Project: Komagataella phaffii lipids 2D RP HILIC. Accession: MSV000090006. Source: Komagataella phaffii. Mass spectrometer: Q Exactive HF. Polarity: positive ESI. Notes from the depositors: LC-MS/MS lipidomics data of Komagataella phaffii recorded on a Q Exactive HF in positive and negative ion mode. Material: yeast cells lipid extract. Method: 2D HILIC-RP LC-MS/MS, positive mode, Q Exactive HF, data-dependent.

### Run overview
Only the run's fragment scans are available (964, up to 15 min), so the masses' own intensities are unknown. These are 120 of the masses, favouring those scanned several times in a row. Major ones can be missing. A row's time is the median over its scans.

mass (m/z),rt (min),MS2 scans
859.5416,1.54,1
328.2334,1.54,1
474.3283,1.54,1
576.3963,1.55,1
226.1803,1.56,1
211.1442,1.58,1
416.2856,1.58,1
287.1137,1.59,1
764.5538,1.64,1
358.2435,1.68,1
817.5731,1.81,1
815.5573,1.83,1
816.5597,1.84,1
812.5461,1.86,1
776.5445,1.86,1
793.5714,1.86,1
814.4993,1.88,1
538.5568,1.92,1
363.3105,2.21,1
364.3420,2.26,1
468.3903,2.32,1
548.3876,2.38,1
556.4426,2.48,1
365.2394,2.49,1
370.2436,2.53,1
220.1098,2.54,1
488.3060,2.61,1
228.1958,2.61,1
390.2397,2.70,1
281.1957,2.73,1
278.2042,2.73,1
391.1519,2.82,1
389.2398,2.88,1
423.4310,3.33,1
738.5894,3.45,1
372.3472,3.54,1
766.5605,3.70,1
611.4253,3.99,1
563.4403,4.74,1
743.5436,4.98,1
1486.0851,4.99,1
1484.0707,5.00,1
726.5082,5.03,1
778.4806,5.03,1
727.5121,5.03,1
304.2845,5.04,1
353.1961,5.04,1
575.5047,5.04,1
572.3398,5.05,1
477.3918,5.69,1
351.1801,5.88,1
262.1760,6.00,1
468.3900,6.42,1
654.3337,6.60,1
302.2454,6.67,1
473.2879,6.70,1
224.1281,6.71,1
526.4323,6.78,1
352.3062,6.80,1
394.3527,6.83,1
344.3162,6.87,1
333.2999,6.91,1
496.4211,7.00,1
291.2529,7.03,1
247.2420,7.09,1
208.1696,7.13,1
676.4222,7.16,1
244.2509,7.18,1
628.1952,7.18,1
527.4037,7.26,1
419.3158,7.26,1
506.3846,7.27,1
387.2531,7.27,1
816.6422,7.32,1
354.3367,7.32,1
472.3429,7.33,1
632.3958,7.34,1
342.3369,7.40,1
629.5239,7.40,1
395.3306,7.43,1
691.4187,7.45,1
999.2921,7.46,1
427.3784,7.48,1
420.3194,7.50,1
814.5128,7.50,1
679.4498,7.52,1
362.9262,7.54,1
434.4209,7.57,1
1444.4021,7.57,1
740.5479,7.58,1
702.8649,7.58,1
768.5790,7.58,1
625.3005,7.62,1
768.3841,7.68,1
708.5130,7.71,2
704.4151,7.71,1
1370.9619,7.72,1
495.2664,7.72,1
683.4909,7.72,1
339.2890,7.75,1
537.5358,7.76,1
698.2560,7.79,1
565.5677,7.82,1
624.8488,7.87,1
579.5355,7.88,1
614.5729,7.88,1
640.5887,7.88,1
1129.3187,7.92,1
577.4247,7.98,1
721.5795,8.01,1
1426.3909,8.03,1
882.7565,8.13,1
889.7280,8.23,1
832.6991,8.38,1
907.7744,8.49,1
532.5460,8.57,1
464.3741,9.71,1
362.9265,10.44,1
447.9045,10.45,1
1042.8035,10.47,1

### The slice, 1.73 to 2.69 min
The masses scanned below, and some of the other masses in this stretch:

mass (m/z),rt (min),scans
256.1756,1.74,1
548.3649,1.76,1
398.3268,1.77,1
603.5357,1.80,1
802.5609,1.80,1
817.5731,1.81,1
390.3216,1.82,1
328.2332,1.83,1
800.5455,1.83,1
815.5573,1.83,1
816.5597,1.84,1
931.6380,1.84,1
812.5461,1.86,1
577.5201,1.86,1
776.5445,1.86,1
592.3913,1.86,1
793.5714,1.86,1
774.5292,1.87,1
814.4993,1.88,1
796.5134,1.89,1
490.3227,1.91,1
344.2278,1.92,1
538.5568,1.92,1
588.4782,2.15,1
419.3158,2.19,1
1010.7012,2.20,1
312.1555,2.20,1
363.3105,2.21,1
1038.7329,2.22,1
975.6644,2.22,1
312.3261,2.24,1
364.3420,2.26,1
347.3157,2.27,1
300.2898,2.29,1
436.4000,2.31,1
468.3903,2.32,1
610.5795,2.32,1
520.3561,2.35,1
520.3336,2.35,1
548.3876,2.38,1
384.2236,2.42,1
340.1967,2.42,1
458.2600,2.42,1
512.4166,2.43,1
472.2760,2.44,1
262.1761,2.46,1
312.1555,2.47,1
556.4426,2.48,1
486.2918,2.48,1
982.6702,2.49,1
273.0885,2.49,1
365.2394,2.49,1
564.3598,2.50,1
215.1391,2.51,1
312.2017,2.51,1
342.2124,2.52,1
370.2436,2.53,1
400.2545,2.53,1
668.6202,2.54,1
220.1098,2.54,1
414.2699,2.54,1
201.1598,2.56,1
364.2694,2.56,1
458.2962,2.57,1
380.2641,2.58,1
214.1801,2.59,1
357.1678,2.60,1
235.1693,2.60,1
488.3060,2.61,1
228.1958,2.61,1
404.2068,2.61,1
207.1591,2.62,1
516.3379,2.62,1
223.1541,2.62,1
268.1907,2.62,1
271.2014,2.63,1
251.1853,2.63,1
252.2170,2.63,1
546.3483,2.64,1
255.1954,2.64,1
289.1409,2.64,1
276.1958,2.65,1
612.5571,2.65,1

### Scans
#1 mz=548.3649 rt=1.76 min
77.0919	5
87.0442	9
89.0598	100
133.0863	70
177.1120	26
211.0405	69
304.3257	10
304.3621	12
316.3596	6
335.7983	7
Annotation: Ion C24H54NO12+, likely [M+NH4]+ of C24H50O12; structure open. Confidence 0.89. Likely class: Organooxygen compounds.
Peak assignments:
177.1120: C8H17O4+
133.0863: C6H13O3+
89.0598: C4H9O2+
87.0442: C4H7O2+
Chance of each structure for C24H50O12 [M+NH4]+:
0.13 CCOCCOCCOCCOCCOCCOCCOCCOCCOCCOCCOCCO (in silico)
0.87 other

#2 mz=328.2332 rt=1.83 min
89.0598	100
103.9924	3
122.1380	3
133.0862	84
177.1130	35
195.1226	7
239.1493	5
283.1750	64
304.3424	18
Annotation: Tentatively CCOCCOCCOCCOCCOCCOCCO (C14H30O7, [M+NH4]+). Confidence 0.63. Likely class: Organooxygen compounds.
Peak assignments:
283.1750: C12H27O7+ (loss of C2H7N)
239.1493: C10H23O6+ (loss of C4H11NO)
195.1226: C8H19O5+
177.1130: C8H17O4+
133.0862: C6H13O3+
89.0598: C4H9O2+
Chance of each structure for C14H30O7 [M+NH4]+:
0.63 CCOCCOCCOCCOCCOCCOCCO
0.37 other

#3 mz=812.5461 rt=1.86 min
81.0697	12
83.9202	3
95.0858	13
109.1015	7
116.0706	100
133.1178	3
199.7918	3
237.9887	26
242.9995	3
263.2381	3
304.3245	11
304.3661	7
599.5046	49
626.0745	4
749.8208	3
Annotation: Low-mass fragments fit 116.0706 C5H10NO2+, 109.1015 C8H13+, 95.0858 C7H11+, 81.0697 C6H9+. No formula scored well. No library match.

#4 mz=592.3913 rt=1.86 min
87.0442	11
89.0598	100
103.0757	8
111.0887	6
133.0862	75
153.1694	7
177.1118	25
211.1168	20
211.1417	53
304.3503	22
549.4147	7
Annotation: Ion C26H58NO13+, likely [M+NH4]+ of C26H54O13; structure open. Confidence 0.78. Likely class: Organooxygen compounds.
Peak assignments:
211.1168: C8H19O6+
177.1118: C8H17O4+
133.0862: C6H13O3+
103.0757: C5H11O2+
89.0598: C4H9O2+
87.0442: C4H7O2+
Chance of each structure for C26H54O13 [M+NH4]+:
0.16 CCOCCOCCOCCOCCOCCOCCOCCOCCOCCOCCOCCOCCO
0.09 OCCOCCOCCOCCOCCOCCCCOCCOCCOCCOCCOCCOCCO
0.75 other

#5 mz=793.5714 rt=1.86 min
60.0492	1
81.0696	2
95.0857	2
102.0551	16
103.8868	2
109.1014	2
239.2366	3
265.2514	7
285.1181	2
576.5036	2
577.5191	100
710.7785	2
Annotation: A weak lead: PS 35:1, C41H78NO10P, [M+NH4]+. Another ion of the same compound would help confirm this. Confidence 0.51.
Peak assignments:
577.5191: C37H69O4+
265.2514: C18H33O+
102.0551: C4H8NO2+

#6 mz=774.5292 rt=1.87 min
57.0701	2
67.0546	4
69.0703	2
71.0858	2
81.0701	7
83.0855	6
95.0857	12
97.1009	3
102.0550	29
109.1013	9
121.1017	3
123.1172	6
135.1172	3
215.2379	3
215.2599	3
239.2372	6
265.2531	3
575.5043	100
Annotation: Ion C41H77NO10P+, likely [M+H]+ of C41H76NO10P; structure open. Confidence 0.92. Likely class: Glycerophospholipids.
Peak assignments:
575.5043: C37H67O4+
239.2372: C16H31O+
123.1172: C9H15+
109.1013: C8H13+
102.0550: C4H8NO2+
95.0857: C7H11+
83.0855: C6H11+
81.0701: C6H9+

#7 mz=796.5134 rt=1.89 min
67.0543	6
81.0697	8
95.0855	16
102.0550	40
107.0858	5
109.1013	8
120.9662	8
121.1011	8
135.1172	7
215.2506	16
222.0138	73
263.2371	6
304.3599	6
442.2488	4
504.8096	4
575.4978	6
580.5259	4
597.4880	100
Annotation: Appears at about the same time as scan 6, and the two masses fit one molecule, C41H76NO10P, as [M+H]+ there and [M+Na]+ here. Likely the lipid PS 35:2 (C41H76NO10P, [M+Na]+). Another ion of the same compound would help confirm this. Confidence 0.81.
Peak assignments:
580.5259: C34H71NNaO4+
263.2371: C18H31O+
222.0138: C4H10NNaO6P+
135.1172: C10H15+
121.1011: C9H13+
109.1013: C8H13+
107.0858: C8H11+
102.0550: C4H8NO2+
95.0855: C7H11+
81.0697: C6H9+
67.0543: C5H7+

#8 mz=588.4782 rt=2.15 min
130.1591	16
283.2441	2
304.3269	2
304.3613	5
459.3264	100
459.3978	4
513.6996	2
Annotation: Candidate ion formulas, none certain: C40H62NO2+ 0.86. Under C40H62NO2+: assigned product ions: 459.3978 C34H51+, 459.3264 C32H43O2+, 130.1591 C8H20N+. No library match.

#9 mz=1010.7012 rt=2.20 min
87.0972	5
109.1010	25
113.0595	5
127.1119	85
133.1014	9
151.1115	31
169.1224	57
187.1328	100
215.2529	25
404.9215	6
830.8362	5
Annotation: Low-mass fragments fit 133.1014 C10H13+, 127.1119 C8H15O+, 109.1010 C8H13+. No formula scored well. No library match.

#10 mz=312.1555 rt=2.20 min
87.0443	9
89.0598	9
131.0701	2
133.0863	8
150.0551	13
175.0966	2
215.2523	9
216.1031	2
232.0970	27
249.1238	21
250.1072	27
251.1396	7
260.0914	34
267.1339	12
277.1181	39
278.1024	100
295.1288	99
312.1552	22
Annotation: Ion C14H22N3O5+, likely [M+NH4]+ of C14H18N2O5; structure open. Confidence 0.86.
Peak assignments:
312.1552: C14H22N3O5+ (precursor)
295.1288: C14H19N2O5+ (loss of NH3)
277.1181: C14H17N2O4+ (loss of H2O + NH3)
267.1339: C13H19N2O4+ (loss of CH3NO)
251.1396: C13H19N2O3+ (loss of CH3NO2)
250.1072: C13H16NO4+ (loss of CH6N2O)
249.1238: C13H17N2O3+ (loss of CH5NO2)
232.0970: C13H14NO3+
150.0551: C8H8NO2+
133.0863: C6H13O3+
89.0598: C4H9O2+
87.0443: C4H7O2+
Chance of each structure for C14H18N2O5 [M+NH4]+:
0.18 NC(=O)CCC(C(=O)O)N1C(=O)C2C3CCC(C3)C2C1=O
0.03 NC(=O)C(CCC(=O)O)N1C(=O)C2C3CCC(C3)C2C1=O
0.79 other

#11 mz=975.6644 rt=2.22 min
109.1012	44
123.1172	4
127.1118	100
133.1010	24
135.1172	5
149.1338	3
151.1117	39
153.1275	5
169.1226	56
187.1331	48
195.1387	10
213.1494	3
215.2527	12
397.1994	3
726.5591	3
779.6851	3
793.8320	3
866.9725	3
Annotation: Low-mass fragments fit 169.1226 C10H17O2+, 133.1010 C10H13+, 109.1012 C8H13+. No formula scored well. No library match.

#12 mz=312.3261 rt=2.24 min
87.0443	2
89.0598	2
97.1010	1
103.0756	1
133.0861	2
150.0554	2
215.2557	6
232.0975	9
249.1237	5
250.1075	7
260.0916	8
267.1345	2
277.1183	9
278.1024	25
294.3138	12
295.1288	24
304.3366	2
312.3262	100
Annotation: Low-mass fragments fit 103.0756 C5H11O2+, 97.1010 C7H13+, 89.0598 C4H9O2+, 87.0443 C4H7O2+. No formula scored well. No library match.

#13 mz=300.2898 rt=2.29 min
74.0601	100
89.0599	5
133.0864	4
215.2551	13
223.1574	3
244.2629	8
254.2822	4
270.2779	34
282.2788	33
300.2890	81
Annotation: Ion C18H38NO2+, likely [M+H]+ of C18H37NO2; structure open. Confidence 0.70.
Peak assignments:
300.2890: C18H38NO2+ (precursor)
282.2788: C18H36NO+ (loss of H2O)
244.2629: C15H34NO+ (loss of C3H4O)
74.0601: C3H8NO+

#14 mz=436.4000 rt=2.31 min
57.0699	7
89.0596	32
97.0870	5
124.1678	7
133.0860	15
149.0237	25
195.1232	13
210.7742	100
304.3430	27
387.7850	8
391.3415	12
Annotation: Ion C24H54NO5+, likely [M+NH4]+ of C24H50O5; structure open.

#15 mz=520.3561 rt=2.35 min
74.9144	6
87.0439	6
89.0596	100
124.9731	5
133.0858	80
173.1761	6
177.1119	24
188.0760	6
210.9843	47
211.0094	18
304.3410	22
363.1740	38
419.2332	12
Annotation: Best ion formula, uncertain: C30H51NO4P+.

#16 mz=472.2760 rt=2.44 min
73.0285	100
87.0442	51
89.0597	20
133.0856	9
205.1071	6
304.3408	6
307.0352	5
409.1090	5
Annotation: Candidate ion formulas, none certain: C20H42NO11+ 0.78. The first would be C20H38O11 as [M+NH4]+. Under C20H42NO11+: assigned product ions: 205.1071 C9H17O5+, 133.0856 C6H13O3+, 89.0597 C4H9O2+, 87.0442 C4H7O2+, 73.0285 C3H5O2+. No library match.

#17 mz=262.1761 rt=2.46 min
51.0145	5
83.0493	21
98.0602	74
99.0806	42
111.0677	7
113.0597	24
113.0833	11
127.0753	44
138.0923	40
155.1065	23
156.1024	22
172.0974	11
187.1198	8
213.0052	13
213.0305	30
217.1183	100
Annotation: Neutral losses: C2H7N to 217.1183. Candidate ion formulas, none certain: C11H24N3O4+ 0.66. Under C11H24N3O4+: fragment formulas: 217.1183 C9H17N2O4+, 172.0974 C8H14NO3+, 156.1024 C8H14NO2+, 155.1065 C9H15O2+, 138.0923 C8H12NO+, 127.0753 C7H11O2+, 113.0597 C6H9O2+, 99.0806 C6H11O+, 98.0602 C5H8NO+, 83.0493 C5H7O+. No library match.

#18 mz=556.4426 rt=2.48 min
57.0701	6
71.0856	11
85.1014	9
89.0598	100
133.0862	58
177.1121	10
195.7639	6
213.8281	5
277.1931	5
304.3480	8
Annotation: [M+NH4]+ of C28H58O9; probably Octaethylene glycol monododecyl ether, CCCCCCCCCCCCOCCOCCOCCOCCOCCOCCOCCOCCO or a near isomer. Confidence 0.73. Likely class: Organooxygen compounds.
Peak assignments:
177.1121: C8H17O4+
133.0862: C6H13O3+
89.0598: C4H9O2+
85.1014: C6H13+
71.0856: C5H11+
57.0701: C4H9+

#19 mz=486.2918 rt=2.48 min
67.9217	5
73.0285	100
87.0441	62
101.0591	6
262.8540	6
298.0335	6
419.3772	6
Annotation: Best ion formula, uncertain: C21H44NO11+. Confidence 0.57.
Peak assignments:
101.0591: C5H9O2+
87.0441: C4H7O2+
73.0285: C3H5O2+
Chance of each structure:
0.27 NCCOCCOCCOCCOCCOCCOCCOCCOCCOCCC(=O)O as [M+H]+
0.09 CCCCCCCCCOC1OC(CO)C(OC2OC(CO)C(O)C(O)C2O)C(O)C1O as [M+NH4]+
0.64 other

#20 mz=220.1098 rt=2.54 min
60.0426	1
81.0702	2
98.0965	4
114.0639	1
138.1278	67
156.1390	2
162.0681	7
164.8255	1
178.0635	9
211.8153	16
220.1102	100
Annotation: Neutral losses: C3H6 to 178.0635. Low-mass fragments fit 138.1278 C9H16N+, 98.0965 C6H12N+. Candidate ion formulas, none certain: C9H19NO3P+ 0.10. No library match.

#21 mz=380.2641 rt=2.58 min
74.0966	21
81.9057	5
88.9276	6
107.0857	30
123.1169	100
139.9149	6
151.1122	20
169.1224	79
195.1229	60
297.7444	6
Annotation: Candidate ion formulas, none certain: C18H38NO7+ 0.86. Under C18H38NO7+: assigned product ions: 195.1229 C8H19O5+, 169.1224 C10H17O2+, 151.1122 C10H15O+, 123.1169 C9H15+, 107.0857 C8H11+. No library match.

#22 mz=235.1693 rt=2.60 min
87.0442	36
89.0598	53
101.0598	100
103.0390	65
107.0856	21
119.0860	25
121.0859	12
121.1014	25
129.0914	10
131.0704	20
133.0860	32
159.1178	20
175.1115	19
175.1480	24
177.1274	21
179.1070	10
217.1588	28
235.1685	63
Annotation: Ion C15H23O2+, likely [M+H]+ of C15H22O2; structure open. Confidence 0.88.
Peak assignments:
235.1685: C15H23O2+ (precursor)
217.1588: C15H21O+ (loss of H2O)
179.1070: C11H15O2+ (loss of C4H8)
177.1274: C12H17O+ (loss of C3H6O)
175.1480: C13H19+ (loss of C2H4O2)
175.1115: C12H15O+ (loss of C3H8O)
159.1178: C12H15+ (loss of C3H8O2)
129.0914: C7H13O2+
121.1014: C9H13+
119.0860: C9H11+
107.0856: C8H11+
101.0598: C5H9O2+
87.0442: C4H7O2+

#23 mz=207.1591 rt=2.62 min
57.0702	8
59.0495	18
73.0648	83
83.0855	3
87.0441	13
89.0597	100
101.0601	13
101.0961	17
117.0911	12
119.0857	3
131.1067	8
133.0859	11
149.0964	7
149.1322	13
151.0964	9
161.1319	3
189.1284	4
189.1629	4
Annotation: Ion C10H23O4+, likely [M+H]+ of C10H22O4; structure open. Confidence 0.93. Likely class: Organooxygen compounds.
Peak assignments:
151.0964: C6H15O4+ (loss of C4H8)
133.0859: C6H13O3+ (loss of C4H10O)
131.1067: C7H15O2+ (loss of C3H8O2)
117.0911: C6H13O2+ (loss of C4H10O2)
101.0961: C6H13O+
101.0601: C5H9O2+
89.0597: C4H9O2+
87.0441: C4H7O2+
73.0648: C4H9O+
59.0495: C3H7O+
57.0702: C4H9+
Chance of each structure for C10H22O4 [M+H]+:
0.23 COCC(C)OCC(C)OCC(C)O
0.05 3-[3-(3-methoxypropoxy)propoxy]propan-1-ol, COCCCOCCCOCCCO
0.03 1-[1-(2-methoxypropoxy)propan-2-yloxy]propan-2-ol, COC(C)COCC(C)OCC(C)O
0.69 other

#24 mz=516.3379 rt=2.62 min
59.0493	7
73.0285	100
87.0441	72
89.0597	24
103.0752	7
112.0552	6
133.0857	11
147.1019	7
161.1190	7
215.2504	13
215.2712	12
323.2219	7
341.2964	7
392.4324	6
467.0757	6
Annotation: Low-mass fragments fit 147.1019 C7H15O3+, 89.0597 C4H9O2+, 87.0441 C4H7O2+, 73.0285 C3H5O2+, 59.0493 C3H7O+. No formula scored well. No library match.

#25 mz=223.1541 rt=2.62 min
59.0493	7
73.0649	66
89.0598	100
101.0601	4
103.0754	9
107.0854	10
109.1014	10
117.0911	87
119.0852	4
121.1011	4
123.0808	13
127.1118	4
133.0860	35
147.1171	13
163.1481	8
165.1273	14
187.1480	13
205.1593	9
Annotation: Ion C10H23O5+, likely [M+H]+ of C10H22O5; structure open. Confidence 1.00. Likely class: Organooxygen compounds.
Peak assignments:
133.0860: C6H13O3+ (loss of C4H10O2)
123.0808: C8H11O+
121.1011: C9H13+
117.0911: C6H13O2+
109.1014: C8H13+
107.0854: C8H11+
103.0754: C5H11O2+
89.0598: C4H9O2+
73.0649: C4H9O+
59.0493: C3H7O+
Chance of each structure for C10H22O5 [M+H]+:
0.32 3,6,9,12-Tetraoxatetradecan-1-ol, CCOCCOCCOCCOCCO
0.68 other

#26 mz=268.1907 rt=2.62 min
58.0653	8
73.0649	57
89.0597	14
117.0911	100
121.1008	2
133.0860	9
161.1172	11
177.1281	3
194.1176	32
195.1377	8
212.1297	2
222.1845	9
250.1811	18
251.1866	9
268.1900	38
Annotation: Composition C15H26NO3+; not identified further. Confidence 0.99.
Peak assignments:
268.1900: C15H26NO3+ (precursor)
250.1811: C15H24NO2+ (loss of H2O)
222.1845: C14H24NO+ (loss of CH2O2)
195.1377: C12H19O2+ (loss of C3H7NO)
194.1176: C11H16NO2+ (loss of C4H10O)
161.1172: C8H17O3+
117.0911: C6H13O2+
73.0649: C4H9O+
58.0653: C3H8N+

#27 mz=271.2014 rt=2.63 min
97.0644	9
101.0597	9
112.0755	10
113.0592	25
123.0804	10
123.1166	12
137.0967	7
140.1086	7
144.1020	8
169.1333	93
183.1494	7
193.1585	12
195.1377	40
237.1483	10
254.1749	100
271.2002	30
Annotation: Best ion formula, uncertain: C14H27N2O3+. Confidence 0.65.
Peak assignments:
271.2002: C14H27N2O3+ (precursor)
254.1749: C14H24NO3+ (loss of NH3)
195.1377: C12H19O2+ (loss of C2H8N2O)
193.1585: C13H21O+ (loss of CH6N2O2)
183.1494: C10H19N2O+ (loss of C4H8O2)
169.1333: C9H17N2O+
144.1020: C7H14NO2+
137.0967: C9H13O+
123.1166: C9H15+
123.0804: C8H11O+
113.0592: C6H9O2+
112.0755: C6H10NO+
101.0597: C5H9O2+
97.0644: C6H9O+

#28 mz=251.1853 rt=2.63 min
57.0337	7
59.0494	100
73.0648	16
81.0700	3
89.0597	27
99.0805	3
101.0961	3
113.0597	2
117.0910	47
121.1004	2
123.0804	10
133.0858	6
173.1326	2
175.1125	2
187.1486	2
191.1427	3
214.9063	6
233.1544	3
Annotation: Ion C12H27O5+, likely [M+H]+ of C12H26O5; structure open. Confidence 0.94. Likely class: Organooxygen compounds.
Peak assignments:
133.0858: C6H13O3+
123.0804: C8H11O+
117.0910: C6H13O2+
89.0597: C4H9O2+
73.0648: C4H9O+
59.0494: C3H7O+
57.0337: C3H5O+

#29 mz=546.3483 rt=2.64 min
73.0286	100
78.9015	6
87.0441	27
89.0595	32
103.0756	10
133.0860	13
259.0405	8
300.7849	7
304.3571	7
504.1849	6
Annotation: Ion C24H52NO12+, likely [M+NH4]+ of C24H48O12; structure open. Confidence 0.93.
Peak assignments:
133.0860: C6H13O3+
103.0756: C5H11O2+
89.0595: C4H9O2+
87.0441: C4H7O2+
73.0286: C3H5O2+
Chance of each structure for C24H48O12 [M+NH4]+:
0.12 CCOC(=O)CCOCCOCCOCCOCCOCCOCCOCCOCCOCCOC
0.88 other

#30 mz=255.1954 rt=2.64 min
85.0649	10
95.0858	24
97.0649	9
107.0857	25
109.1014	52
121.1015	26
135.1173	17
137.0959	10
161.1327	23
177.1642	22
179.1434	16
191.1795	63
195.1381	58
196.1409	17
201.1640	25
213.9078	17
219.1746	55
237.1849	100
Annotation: Composition C15H27O3+; not identified further. Confidence 0.99.
Peak assignments:
237.1849: C15H25O2+ (loss of H2O)
219.1746: C15H23O+ (loss of 2 H2O)
201.1640: C15H21+ (loss of 3 H2O)
195.1381: C12H19O2+ (loss of C3H8O)
191.1795: C14H23+ (loss of CH2O2 + H2O)
179.1434: C12H19O+ (loss of C3H8O2)
177.1642: C13H21+ (loss of C2H6O3)
161.1327: C12H17+
137.0959: C9H13O+
135.1173: C10H15+
121.1015: C9H13+
109.1014: C8H13+
107.0857: C8H11+
97.0649: C6H9O+
95.0858: C7H11+
85.0649: C5H9O+

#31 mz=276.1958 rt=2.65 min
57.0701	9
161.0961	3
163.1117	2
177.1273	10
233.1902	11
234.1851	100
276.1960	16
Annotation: Composition C17H26NO2+; not identified further. Confidence 0.99.
Peak assignments:
276.1960: C17H26NO2+ (precursor)
234.1851: C15H24NO+ (loss of C2H2O)
233.1902: C16H25O+ (loss of HNCO)
177.1273: C12H17O+ (loss of C5H9NO)
57.0701: C4H9+

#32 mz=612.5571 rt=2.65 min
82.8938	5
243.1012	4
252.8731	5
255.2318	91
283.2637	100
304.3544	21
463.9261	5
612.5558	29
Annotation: Composition C37H74NO5+; not identified further. Confidence 0.98.
Peak assignments:
612.5558: C37H74NO5+ (precursor)
283.2637: C18H35O2+
255.2318: C16H31O2+

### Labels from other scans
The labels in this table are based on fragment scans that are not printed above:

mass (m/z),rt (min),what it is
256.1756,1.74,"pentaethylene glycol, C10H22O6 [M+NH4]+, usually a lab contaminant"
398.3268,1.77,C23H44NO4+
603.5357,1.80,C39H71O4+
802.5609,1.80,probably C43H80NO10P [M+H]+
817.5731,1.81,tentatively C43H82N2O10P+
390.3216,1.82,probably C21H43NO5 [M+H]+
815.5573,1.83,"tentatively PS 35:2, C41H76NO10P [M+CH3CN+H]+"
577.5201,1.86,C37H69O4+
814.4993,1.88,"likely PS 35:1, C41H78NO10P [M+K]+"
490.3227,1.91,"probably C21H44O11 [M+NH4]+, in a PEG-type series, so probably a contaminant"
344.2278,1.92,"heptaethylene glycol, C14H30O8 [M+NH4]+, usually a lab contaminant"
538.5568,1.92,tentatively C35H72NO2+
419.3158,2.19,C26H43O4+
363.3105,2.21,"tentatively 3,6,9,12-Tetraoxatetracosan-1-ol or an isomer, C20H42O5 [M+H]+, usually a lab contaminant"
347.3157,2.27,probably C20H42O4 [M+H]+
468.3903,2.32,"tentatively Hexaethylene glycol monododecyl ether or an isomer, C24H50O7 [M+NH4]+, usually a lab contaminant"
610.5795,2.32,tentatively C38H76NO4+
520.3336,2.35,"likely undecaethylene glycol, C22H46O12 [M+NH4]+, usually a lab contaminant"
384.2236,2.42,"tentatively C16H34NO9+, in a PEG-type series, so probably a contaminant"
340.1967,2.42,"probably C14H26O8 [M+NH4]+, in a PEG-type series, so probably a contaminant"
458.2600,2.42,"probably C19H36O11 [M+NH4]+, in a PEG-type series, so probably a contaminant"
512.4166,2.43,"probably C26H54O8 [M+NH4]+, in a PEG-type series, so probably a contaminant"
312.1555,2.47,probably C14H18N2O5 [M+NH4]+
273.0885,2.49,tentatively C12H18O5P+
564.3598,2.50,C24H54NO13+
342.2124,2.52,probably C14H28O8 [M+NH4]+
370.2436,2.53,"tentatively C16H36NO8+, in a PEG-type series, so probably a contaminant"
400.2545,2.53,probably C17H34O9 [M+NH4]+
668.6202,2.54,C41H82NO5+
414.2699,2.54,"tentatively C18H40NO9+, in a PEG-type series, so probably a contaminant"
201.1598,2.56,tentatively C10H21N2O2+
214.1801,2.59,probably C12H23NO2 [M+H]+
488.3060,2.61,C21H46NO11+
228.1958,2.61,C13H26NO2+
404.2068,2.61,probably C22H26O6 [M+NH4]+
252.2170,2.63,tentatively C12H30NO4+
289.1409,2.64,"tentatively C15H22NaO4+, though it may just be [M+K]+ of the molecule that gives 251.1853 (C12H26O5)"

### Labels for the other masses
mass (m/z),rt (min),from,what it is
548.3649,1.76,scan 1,"probably C24H50O12 [M+NH4]+, in a PEG-type series, so probably a contaminant"
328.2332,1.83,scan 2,"tentatively CCOCCOCCOCCOCCOCCOCCO, C14H30O7 [M+NH4]+, usually a lab contaminant"
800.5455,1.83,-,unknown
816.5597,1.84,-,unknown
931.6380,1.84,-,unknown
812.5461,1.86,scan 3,unknown
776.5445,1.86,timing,probably [M+H]+ of the molecule that gives 814.4993 (likely PS 35:1)
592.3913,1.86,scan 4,"probably C26H54O13 [M+NH4]+, in a PEG-type series, so probably a contaminant"
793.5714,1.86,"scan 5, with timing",probably [M+NH4]+ of the molecule that gives 814.4993 (likely PS 35:1)
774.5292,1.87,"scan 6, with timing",probably [M+H]+ of the molecule that gives 796.5134 (likely PS 35:2)
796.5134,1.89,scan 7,"likely PS 35:2, C41H76NO10P [M+Na]+"
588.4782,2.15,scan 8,unknown
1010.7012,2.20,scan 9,unknown
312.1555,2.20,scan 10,probably C14H18N2O5 [M+NH4]+
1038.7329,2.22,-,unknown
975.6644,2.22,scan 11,unknown
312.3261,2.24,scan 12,unknown
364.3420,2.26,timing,probably [M+NH4]+ of the molecule that gives 347.3157 (C20H42O4)
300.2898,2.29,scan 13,probably C18H37NO2 [M+H]+
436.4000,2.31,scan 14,probably C24H50O5 [M+NH4]+
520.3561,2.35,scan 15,tentatively C30H51NO4P+
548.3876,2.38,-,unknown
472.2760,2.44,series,"probably a PEG-type polymer or detergent, in a series 44.026 Da apart in neutral mass"
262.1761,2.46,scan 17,unknown
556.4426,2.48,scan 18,"likely Octaethylene glycol monododecyl ether or an isomer, C28H58O9 [M+NH4]+, usually a lab contaminant"
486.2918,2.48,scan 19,tentatively C21H44NO11+
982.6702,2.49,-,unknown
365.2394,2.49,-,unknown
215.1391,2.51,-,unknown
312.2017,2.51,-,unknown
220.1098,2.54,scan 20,unknown
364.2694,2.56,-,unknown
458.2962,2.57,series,"probably a PEG-type polymer or detergent, in a series 44.026 Da apart in neutral mass"
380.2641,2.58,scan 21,unknown
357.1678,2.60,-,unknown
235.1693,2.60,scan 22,probably C15H22O2 [M+H]+
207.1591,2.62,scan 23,probably C10H22O4 [M+H]+
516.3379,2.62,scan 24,unknown
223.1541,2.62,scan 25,probably C10H22O5 [M+H]+
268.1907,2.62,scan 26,C15H26NO3+
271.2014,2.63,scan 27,tentatively C14H27N2O3+
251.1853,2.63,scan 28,probably C12H26O5 [M+H]+
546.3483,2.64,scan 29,"probably C24H48O12 [M+NH4]+, in a PEG-type series, so probably a contaminant"
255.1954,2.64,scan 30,C15H27O3+
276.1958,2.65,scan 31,C17H26NO2+
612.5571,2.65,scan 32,C37H74NO5+

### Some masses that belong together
- At 1.88 min, 3 masses probably come from one molecule, likely PS 35:1 (C41H78NO10P): 814.4993 [M+K]+, 776.5445 [M+H]+ and 793.5714 [M+NH4]+.
- At 1.89 min, 2 masses probably come from one molecule, likely PS 35:2 (C41H76NO10P): 796.5134 [M+Na]+ and 774.5292 [M+H]+.
- At 2.27 min, 2 masses probably come from one molecule, C20H42O4: 347.3157 [M+H]+ and 364.3420 [M+NH4]+.